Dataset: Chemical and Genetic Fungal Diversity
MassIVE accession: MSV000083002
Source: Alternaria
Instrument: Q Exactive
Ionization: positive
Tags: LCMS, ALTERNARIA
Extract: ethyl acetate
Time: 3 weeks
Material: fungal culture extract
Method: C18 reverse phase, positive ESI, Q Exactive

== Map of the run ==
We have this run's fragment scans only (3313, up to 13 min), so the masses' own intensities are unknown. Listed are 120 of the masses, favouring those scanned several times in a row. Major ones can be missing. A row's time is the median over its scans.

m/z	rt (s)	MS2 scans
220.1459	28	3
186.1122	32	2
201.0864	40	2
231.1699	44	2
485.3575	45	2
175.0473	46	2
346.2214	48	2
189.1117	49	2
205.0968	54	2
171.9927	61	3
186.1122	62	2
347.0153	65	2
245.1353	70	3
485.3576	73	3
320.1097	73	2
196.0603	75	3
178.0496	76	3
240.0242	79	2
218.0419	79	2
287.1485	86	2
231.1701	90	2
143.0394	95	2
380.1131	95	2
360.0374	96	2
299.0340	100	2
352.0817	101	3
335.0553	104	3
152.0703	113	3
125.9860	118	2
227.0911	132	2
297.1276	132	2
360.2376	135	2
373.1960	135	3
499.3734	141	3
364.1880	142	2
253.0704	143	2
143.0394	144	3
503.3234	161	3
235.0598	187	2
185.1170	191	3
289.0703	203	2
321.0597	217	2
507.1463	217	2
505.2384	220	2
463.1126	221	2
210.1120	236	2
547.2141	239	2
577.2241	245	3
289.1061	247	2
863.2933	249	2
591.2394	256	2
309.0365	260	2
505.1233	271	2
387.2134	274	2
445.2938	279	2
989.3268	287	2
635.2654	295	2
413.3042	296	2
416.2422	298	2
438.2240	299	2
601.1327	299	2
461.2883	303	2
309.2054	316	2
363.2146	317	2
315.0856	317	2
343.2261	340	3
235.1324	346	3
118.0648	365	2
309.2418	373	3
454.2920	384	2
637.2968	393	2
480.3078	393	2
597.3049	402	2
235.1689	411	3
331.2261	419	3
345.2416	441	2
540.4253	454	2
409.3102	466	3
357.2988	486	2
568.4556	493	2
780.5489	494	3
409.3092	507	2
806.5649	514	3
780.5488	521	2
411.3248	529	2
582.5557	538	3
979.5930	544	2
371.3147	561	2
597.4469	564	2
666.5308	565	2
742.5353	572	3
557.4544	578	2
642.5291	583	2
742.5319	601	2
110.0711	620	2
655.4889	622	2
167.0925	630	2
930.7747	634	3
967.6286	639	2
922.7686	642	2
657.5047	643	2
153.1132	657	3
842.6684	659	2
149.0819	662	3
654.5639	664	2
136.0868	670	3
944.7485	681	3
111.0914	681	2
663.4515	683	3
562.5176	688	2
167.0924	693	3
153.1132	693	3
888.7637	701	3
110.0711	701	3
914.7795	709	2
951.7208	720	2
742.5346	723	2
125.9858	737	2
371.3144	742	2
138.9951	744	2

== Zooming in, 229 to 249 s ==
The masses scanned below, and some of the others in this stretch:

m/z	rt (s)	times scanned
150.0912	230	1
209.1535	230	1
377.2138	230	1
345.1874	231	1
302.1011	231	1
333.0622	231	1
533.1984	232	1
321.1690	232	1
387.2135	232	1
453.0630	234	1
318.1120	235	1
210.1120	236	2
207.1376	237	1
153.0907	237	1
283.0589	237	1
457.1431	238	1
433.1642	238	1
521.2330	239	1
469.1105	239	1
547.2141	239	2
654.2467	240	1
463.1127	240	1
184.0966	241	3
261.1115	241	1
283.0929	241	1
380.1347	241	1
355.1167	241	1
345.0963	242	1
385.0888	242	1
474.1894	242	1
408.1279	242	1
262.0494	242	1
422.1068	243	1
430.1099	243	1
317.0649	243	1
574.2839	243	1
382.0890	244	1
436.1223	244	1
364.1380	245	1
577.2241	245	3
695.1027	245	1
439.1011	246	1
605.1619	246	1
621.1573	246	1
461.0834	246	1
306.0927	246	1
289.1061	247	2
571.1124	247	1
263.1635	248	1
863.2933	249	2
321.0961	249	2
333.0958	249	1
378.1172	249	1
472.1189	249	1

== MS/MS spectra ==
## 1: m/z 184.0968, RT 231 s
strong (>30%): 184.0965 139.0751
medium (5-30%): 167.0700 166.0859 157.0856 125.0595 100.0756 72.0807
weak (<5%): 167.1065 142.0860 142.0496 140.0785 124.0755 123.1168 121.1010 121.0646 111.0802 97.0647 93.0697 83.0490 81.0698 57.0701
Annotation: Ion formula C9H14NO3+; adduct and structure open. Confidence 1.00.
Peak assignments:
- 57.0701 = C4H9+
- 72.0807 = C4H10N+
- 81.0698 = C6H9+
- 83.0490 = C5H7O+
- 93.0697 = C7H9+ (C2H5NO3 lost)
- 97.0647 = C6H9O+ (C3H5NO2 lost)
- 100.0756 = C5H10NO+ (C4H4O2 lost)
- 111.0802 = C7H11O+ (C2H3NO2 lost)
- 121.0646 = C8H9O+ (CH5NO2 lost)
- 124.0755 = C7H10NO+ (C2H4O2 lost)
- 125.0595 = C7H9O2+ (C2H5NO lost)
- 139.0751 = C8H11O2+ (CH3NO lost)
- 142.0496 = C6H8NO3+ (C3H6 lost)
- 142.0860 = C7H12NO2+ (C2H2O lost)
- 157.0856 = C8H13O3+ (HCN lost)
- 166.0859 = C9H12NO2+ (H2O lost)
- 167.0700 = C9H11O3+ (NH3 lost)
- 184.0965 = C9H14NO3+ precursor

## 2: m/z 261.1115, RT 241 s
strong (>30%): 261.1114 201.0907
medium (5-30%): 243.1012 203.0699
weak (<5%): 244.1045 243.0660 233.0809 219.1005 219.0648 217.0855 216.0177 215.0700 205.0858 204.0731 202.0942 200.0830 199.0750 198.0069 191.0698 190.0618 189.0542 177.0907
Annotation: Likely formula C15H16O4 ([M+H]+, ion C15H17O4+). Confidence 0.88.
Peak assignments:
- 177.0907 = C11H13O2+ (C4H4O2 lost)
- 199.0750 = C13H11O2+ (C2H6O2 lost)
- 201.0907 = C13H13O2+ (C2H4O2 lost)
- 203.0699 = C12H11O3+ (C3H6O lost)
- 205.0858 = C12H13O3+ (C3H4O lost)
- 217.0855 = C13H13O3+ (C2H4O lost)
- 243.1012 = C15H15O3+ (H2O lost)
- 261.1114 = C15H17O4+ precursor

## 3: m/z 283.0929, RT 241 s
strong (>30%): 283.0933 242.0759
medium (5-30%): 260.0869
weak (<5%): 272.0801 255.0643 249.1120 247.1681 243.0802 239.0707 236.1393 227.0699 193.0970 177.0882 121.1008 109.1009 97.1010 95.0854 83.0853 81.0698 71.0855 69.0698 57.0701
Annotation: Comes out with scan 2, and together they fit one molecule, C15H16O4, as [M+H]+ there and [M+Na]+ here. The ion is then C15H16NaO4+.

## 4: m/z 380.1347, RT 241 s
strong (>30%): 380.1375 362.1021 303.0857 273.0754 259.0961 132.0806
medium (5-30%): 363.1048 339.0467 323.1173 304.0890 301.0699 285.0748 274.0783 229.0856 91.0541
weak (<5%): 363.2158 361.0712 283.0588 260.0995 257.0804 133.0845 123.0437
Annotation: Ion formula C18H22NO8+; adduct and structure open. Confidence 1.00.
Peak assignments:
- 91.0541 = C7H7+
- 229.0856 = C14H13O3+
- 257.0804 = C15H13O4+
- 259.0961 = C15H15O4+
- 273.0754 = C15H13O5+
- 285.0748 = C16H13O5+
- 301.0699 = C16H13O6+
- 303.0857 = C16H15O6+ (C2H7NO2 lost)
- 380.1375 = C18H22NO8+ precursor

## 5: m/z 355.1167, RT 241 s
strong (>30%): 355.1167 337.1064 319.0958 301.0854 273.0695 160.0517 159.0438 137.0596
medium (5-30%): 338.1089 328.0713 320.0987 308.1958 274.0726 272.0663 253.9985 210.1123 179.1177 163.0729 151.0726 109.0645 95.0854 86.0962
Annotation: Ion formula C20H19O6+; adduct and structure open. Confidence 0.94.
Peak assignments:
- 95.0854 = C7H11+
- 109.0645 = C7H9O+
- 137.0596 = C8H9O2+
- 159.0438 = C10H7O2+
- 160.0517 = C10H8O2+•
- 301.0854 = C20H13O3+ (3 H2O lost)
- 319.0958 = C20H15O4+ (2 H2O lost)
- 337.1064 = C20H17O5+ (H2O lost)
- 355.1167 = C20H19O6+ precursor

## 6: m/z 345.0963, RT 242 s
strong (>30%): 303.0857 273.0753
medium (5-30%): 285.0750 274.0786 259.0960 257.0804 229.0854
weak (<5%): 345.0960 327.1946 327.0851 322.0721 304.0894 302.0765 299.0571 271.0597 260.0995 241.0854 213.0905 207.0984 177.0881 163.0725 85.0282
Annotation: Likely formula C18H16O7 ([M+H]+, ion C18H17O7+). Confidence 0.88.
Peak assignments:
- 229.0854 = C14H13O3+
- 257.0804 = C15H13O4+ (C3H4O3 lost)
- 259.0960 = C15H15O4+ (C3H2O3 lost)
- 273.0753 = C15H13O5+ (C3H4O2 lost)
- 285.0750 = C16H13O5+ (C2H4O2 lost)
- 303.0857 = C16H15O6+ (C2H2O lost)
- 345.0960 = C18H17O7+ precursor

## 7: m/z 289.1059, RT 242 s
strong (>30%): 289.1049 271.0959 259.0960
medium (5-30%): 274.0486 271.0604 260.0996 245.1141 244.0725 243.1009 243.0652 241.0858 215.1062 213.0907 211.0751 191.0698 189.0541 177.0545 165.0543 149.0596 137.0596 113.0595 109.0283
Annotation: Likely formula C16H16O5 ([M+H]+, ion C16H17O5+). Confidence 0.91.
Peak assignments:
- 109.0283 = C6H5O2+
- 113.0595 = C6H9O2+
- 137.0596 = C8H9O2+
- 149.0596 = C9H9O2+
- 165.0543 = C9H9O3+
- 177.0545 = C10H9O3+
- 189.0541 = C11H9O3+
- 191.0698 = C11H11O3+ (C5H6O2 lost)
- 211.0751 = C14H11O2+ (C2H6O3 lost)
- 213.0907 = C14H13O2+ (C2H4O3 lost)
- 215.1062 = C14H15O2+ (C2H2O3 lost)
- 241.0858 = C15H13O3+ (CH4O2 lost)
- 243.0652 = C14H11O4+ (C2H6O lost)
- 243.1009 = C15H15O3+ (CH2O2 lost)
- 244.0725 = C14H12O4+•
- 259.0960 = C15H15O4+ (CH2O lost)
- 271.0959 = C16H15O4+ (H2O lost)
- 289.1049 = C16H17O5+ precursor

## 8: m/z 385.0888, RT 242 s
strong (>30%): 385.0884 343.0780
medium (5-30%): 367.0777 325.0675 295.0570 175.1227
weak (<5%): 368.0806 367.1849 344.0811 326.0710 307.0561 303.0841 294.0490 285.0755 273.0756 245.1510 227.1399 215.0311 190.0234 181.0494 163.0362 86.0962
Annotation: Likely formula C18H18O8 ([M+Na]+, ion C18H18NaO8+). Confidence 0.96.
Peak assignments:
- 163.0362 = C7H8NaO3+
- 215.0311 = C10H8NaO4+
- 273.0756 = C15H13O5+
- 295.0570 = C15H12NaO5+ (C3H6O3 lost)
- 325.0675 = C16H14NaO6+ (C2H4O2 lost)
- 343.0780 = C16H16NaO7+ (C2H2O lost)
- 367.0777 = C18H16NaO7+ (H2O lost)
- 385.0884 = C18H18NaO8+ precursor

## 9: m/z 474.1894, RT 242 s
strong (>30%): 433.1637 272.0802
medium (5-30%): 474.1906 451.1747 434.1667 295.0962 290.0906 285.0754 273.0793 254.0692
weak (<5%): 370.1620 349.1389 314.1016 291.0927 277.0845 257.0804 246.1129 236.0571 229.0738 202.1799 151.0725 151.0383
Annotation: Formula candidates: C20H32N3O8S+, score 0.31.

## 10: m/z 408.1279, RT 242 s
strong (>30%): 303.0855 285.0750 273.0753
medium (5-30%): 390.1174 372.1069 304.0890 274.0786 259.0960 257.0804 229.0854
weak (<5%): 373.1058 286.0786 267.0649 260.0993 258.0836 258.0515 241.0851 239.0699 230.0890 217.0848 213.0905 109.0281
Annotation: Likely formula C19H21NO9 ([M+H]+, ion C19H22NO9+). Confidence 0.99.
Structure candidates for C19H21NO9 [M+H]+, most likely first:
- COc1cc(O)c(Oc2cc(C)cc(O)c2C(=O)NC(CO)C(=O)O)c(CO)c1 (in silico) 0.20
- not listed 0.80
Peak assignments:
- 229.0854 = C14H13O3+
- 257.0804 = C15H13O4+
- 259.0960 = C15H15O4+
- 273.0753 = C15H13O5+
- 285.0750 = C16H13O5+
- 303.0855 = C16H15O6+
- 372.1069 = C19H18NO7+ (2 H2O lost)
- 390.1174 = C19H20NO8+ (H2O lost)

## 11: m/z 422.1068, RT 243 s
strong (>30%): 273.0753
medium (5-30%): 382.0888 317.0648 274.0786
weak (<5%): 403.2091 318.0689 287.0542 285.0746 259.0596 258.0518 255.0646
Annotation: Ion formula C19H20NO10+; adduct and structure open. Confidence 0.97. Class: Benzene and substituted derivatives.
Peak assignments:
- 273.0753 = C15H13O5+
- 317.0648 = C16H13O7+
- 382.0888 = C17H18O10+•

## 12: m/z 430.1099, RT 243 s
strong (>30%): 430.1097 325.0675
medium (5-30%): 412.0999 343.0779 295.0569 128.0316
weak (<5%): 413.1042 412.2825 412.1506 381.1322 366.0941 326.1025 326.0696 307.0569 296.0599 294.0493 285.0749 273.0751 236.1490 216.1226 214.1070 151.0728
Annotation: Comes out with scan 10, and together they fit one molecule, C19H21NO9, as [M+H]+ there and [M+Na]+ here. The ion is then C19H21NNaO9+.
Peak assignments:
- 128.0316 = C3H7NNaO3+
- 214.1070 = C10H16NO4+
- 273.0751 = C15H13O5+
- 295.0569 = C15H12NaO5+
- 307.0569 = C16H12NaO5+
- 325.0675 = C16H14NaO6+
- 343.0779 = C16H16NaO7+ (C3H5NO2 lost)
- 412.0999 = C19H19NNaO8+ (H2O lost)
- 430.1097 = C19H21NNaO9+ precursor

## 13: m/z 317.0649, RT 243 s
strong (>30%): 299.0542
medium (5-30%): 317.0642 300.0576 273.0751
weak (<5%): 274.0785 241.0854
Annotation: Ion formula C16H13O7+; adduct and structure open. Confidence 1.00.
Peak assignments:
- 273.0751 = C15H13O5+ (CO2 lost)
- 299.0542 = C16H11O6+ (H2O lost)
- 317.0642 = C16H13O7+ precursor

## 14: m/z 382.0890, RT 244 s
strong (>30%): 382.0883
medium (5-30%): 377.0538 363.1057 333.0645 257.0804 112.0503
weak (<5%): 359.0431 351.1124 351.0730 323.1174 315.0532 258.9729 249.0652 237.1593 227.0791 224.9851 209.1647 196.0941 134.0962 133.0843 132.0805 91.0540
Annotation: By mass alone: 134.0962 C9H12N+, 132.0805 C9H10N+, 112.0503 C4H6N3O+, 91.0540 C7H7+. Often a marker: 91.0540 (benzyl or tropylium); isomers are possible.

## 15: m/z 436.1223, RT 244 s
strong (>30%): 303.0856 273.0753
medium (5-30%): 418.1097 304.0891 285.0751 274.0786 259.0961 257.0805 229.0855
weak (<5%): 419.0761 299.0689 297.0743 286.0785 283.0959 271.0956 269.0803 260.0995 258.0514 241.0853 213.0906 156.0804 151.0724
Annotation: Best ion formula, uncertain: C20H22NO10+. Confidence 0.64.
Peak assignments:
- 229.0855 = C14H13O3+
- 257.0805 = C15H13O4+
- 259.0961 = C15H15O4+
- 273.0753 = C15H13O5+
- 285.0751 = C16H13O5+
- 303.0856 = C16H15O6+

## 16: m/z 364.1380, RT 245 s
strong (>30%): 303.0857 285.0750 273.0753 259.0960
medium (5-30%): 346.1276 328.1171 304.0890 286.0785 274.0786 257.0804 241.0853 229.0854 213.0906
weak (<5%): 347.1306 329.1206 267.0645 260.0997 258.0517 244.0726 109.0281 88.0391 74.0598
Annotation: Likely formula C18H21NO7 ([M+H]+, ion C18H22NO7+). Confidence 0.99. Class: Benzene and substituted derivatives.
Peak assignments:
- 213.0906 = C14H13O2+
- 229.0854 = C14H13O3+
- 241.0853 = C15H13O3+
- 257.0804 = C15H13O4+
- 259.0960 = C15H15O4+
- 273.0753 = C15H13O5+ (C3H9NO2 lost)
- 285.0750 = C16H13O5+
- 303.0857 = C16H15O6+ (C2H7NO lost)
- 328.1171 = C18H18NO5+ (2 H2O lost)
- 346.1276 = C18H20NO6+ (H2O lost)

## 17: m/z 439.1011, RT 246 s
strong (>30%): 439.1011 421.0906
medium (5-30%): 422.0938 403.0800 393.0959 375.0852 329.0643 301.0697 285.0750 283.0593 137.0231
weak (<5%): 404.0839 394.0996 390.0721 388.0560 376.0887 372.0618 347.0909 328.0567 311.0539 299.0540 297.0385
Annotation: Ion formula C23H19O9+; adduct and structure open. Confidence 1.00.
Peak assignments:
- 137.0231 = C7H5O3+
- 283.0593 = C16H11O5+
- 285.0750 = C16H13O5+
- 299.0540 = C16H11O6+
- 301.0697 = C16H13O6+
- 311.0539 = C17H11O6+
- 329.0643 = C17H13O7+
- 375.0852 = C22H15O6+ (CH2O2 + H2O lost)
- 393.0959 = C22H17O7+ (CH2O2 lost)
- 403.0800 = C23H15O7+ (2 H2O lost)
- 421.0906 = C23H17O8+ (H2O lost)
- 439.1011 = C23H19O9+ precursor

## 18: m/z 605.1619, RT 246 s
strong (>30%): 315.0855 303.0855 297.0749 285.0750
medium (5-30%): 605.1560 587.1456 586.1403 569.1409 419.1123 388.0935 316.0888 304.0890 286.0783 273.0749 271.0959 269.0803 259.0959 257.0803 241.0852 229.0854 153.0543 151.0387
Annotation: Ion formula C32H29O12+; adduct and structure open. Confidence 0.97.
Peak assignments:
- 151.0387 = C8H7O3+
- 153.0543 = C8H9O3+
- 229.0854 = C14H13O3+
- 241.0852 = C15H13O3+
- 257.0803 = C15H13O4+
- 259.0959 = C15H15O4+
- 269.0803 = C16H13O4+
- 271.0959 = C16H15O4+
- 273.0749 = C15H13O5+
- 285.0750 = C16H13O5+
- 297.0749 = C17H13O5+
- 303.0855 = C16H15O6+
- 315.0855 = C17H15O6+
- 419.1123 = C24H19O7+

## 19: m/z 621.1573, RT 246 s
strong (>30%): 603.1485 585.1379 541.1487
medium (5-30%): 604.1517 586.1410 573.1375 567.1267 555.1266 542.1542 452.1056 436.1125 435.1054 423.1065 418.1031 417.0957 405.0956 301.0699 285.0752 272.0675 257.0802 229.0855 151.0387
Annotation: Losses from the precursor: H2O to 603.1485, 2 H2O to 585.1379, 3 H2O to 567.1267. Formula candidates: C32H29O13+, score 0.74. If right, neutral C32H28O13, [M+H]+. Under C32H29O13+: fragments: 603.1485 C32H27O12+, 585.1379 C32H25O11+, 573.1375 C31H25O11+, 567.1267 C32H23O10+, 555.1266 C31H23O10+, 541.1487 C31H25O9+, 435.1054 C24H19O8+, 423.1065 C23H19O8+, 417.0957 C24H17O7+, 405.0956 C23H17O7+, 301.0699 C16H13O6+, 285.0752 C16H13O5+, 257.0802 C15H13O4+, 229.0855 C14H13O3+, 151.0387 C8H7O3+.

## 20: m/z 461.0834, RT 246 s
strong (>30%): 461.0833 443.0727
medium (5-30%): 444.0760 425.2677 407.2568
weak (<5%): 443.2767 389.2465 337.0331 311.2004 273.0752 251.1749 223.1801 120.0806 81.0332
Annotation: Likely formula C23H18O9 ([M+Na]+, ion C23H18NaO9+). Another ion of the same compound would help confirm this. Confidence 0.90.
Peak assignments:
- 443.0727 = C23H16NaO8+ (H2O lost)
- 461.0833 = C23H18NaO9+ precursor

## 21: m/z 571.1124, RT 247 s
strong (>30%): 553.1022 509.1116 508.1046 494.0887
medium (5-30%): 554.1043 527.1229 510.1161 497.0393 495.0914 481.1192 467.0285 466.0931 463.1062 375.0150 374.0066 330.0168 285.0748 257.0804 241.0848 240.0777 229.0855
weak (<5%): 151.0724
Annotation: Level 4: C23H16F2N8O8 | [M+H]+.
Peak assignments:
- 481.1192 = C20H17N8O7+ (C3F2O lost)
- 508.1046 = C22H14F2N8O5+•
- 509.1116 = C22H15F2N8O5+ (CH2O3 lost)
- 527.1229 = C22H17F2N8O6+ (CO2 lost)
- 553.1022 = C23H15F2N8O7+ (H2O lost)

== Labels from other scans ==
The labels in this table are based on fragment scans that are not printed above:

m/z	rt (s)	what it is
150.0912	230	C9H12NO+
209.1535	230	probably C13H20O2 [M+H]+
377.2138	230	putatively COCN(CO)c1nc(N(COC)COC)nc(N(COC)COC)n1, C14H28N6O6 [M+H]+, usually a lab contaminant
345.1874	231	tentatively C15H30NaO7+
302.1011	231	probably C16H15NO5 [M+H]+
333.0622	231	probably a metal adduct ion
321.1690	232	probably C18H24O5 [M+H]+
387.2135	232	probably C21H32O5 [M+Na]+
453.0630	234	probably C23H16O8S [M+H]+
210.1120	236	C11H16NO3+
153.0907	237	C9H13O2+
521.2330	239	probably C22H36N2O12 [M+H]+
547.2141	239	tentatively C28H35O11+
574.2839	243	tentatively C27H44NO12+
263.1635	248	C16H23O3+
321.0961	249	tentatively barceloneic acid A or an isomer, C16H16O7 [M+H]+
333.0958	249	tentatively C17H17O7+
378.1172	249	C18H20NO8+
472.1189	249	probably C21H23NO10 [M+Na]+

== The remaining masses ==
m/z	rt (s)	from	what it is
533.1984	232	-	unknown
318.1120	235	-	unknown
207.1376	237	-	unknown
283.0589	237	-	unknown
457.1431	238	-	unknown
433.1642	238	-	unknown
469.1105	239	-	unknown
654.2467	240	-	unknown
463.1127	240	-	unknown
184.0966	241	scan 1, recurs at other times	C9H14NO3+ (perhaps background, or a peak's tail)
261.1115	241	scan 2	probably C15H16O4 [M+H]+
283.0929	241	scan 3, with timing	probably [M+Na]+ of the molecule that gives 261.1115 (C15H16O4)
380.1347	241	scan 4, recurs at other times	C18H22NO8+ (perhaps background, or a peak's tail)
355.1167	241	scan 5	C20H19O6+
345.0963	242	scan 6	probably C18H16O7 [M+H]+
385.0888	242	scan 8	probably C18H18O8 [M+Na]+
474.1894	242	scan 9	unknown
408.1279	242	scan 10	probably C19H21NO9 [M+H]+
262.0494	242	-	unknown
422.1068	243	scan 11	C19H20NO10+
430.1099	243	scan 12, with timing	probably [M+Na]+ of the molecule that gives 408.1279 (C19H21NO9)
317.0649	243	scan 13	C16H13O7+
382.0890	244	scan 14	unknown
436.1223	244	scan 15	tentatively C20H22NO10+
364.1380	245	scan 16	probably C18H21NO7 [M+H]+
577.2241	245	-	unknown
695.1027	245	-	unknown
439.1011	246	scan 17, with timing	probably [M+H]+ of the molecule that gives 461.0834 (C23H18O9)
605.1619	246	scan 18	C32H29O12+
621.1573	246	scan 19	unknown
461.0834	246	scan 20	probably C23H18O9 [M+Na]+
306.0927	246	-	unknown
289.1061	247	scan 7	probably C16H16O5 [M+H]+
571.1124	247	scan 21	probably C23H16F2N8O8 [M+H]+
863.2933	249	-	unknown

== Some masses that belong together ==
- At 241 s, 2 masses probably come from one molecule, C15H16O4: 261.1115 [M+H]+ and 283.0929 [M+Na]+.
- At 242 s, 2 masses probably come from one molecule, C19H21NO9: 408.1279 [M+H]+ and 430.1099 [M+Na]+.
- At 246 s, 2 masses probably come from one molecule, C23H18O9: 461.0834 [M+Na]+ and 439.1011 [M+H]+.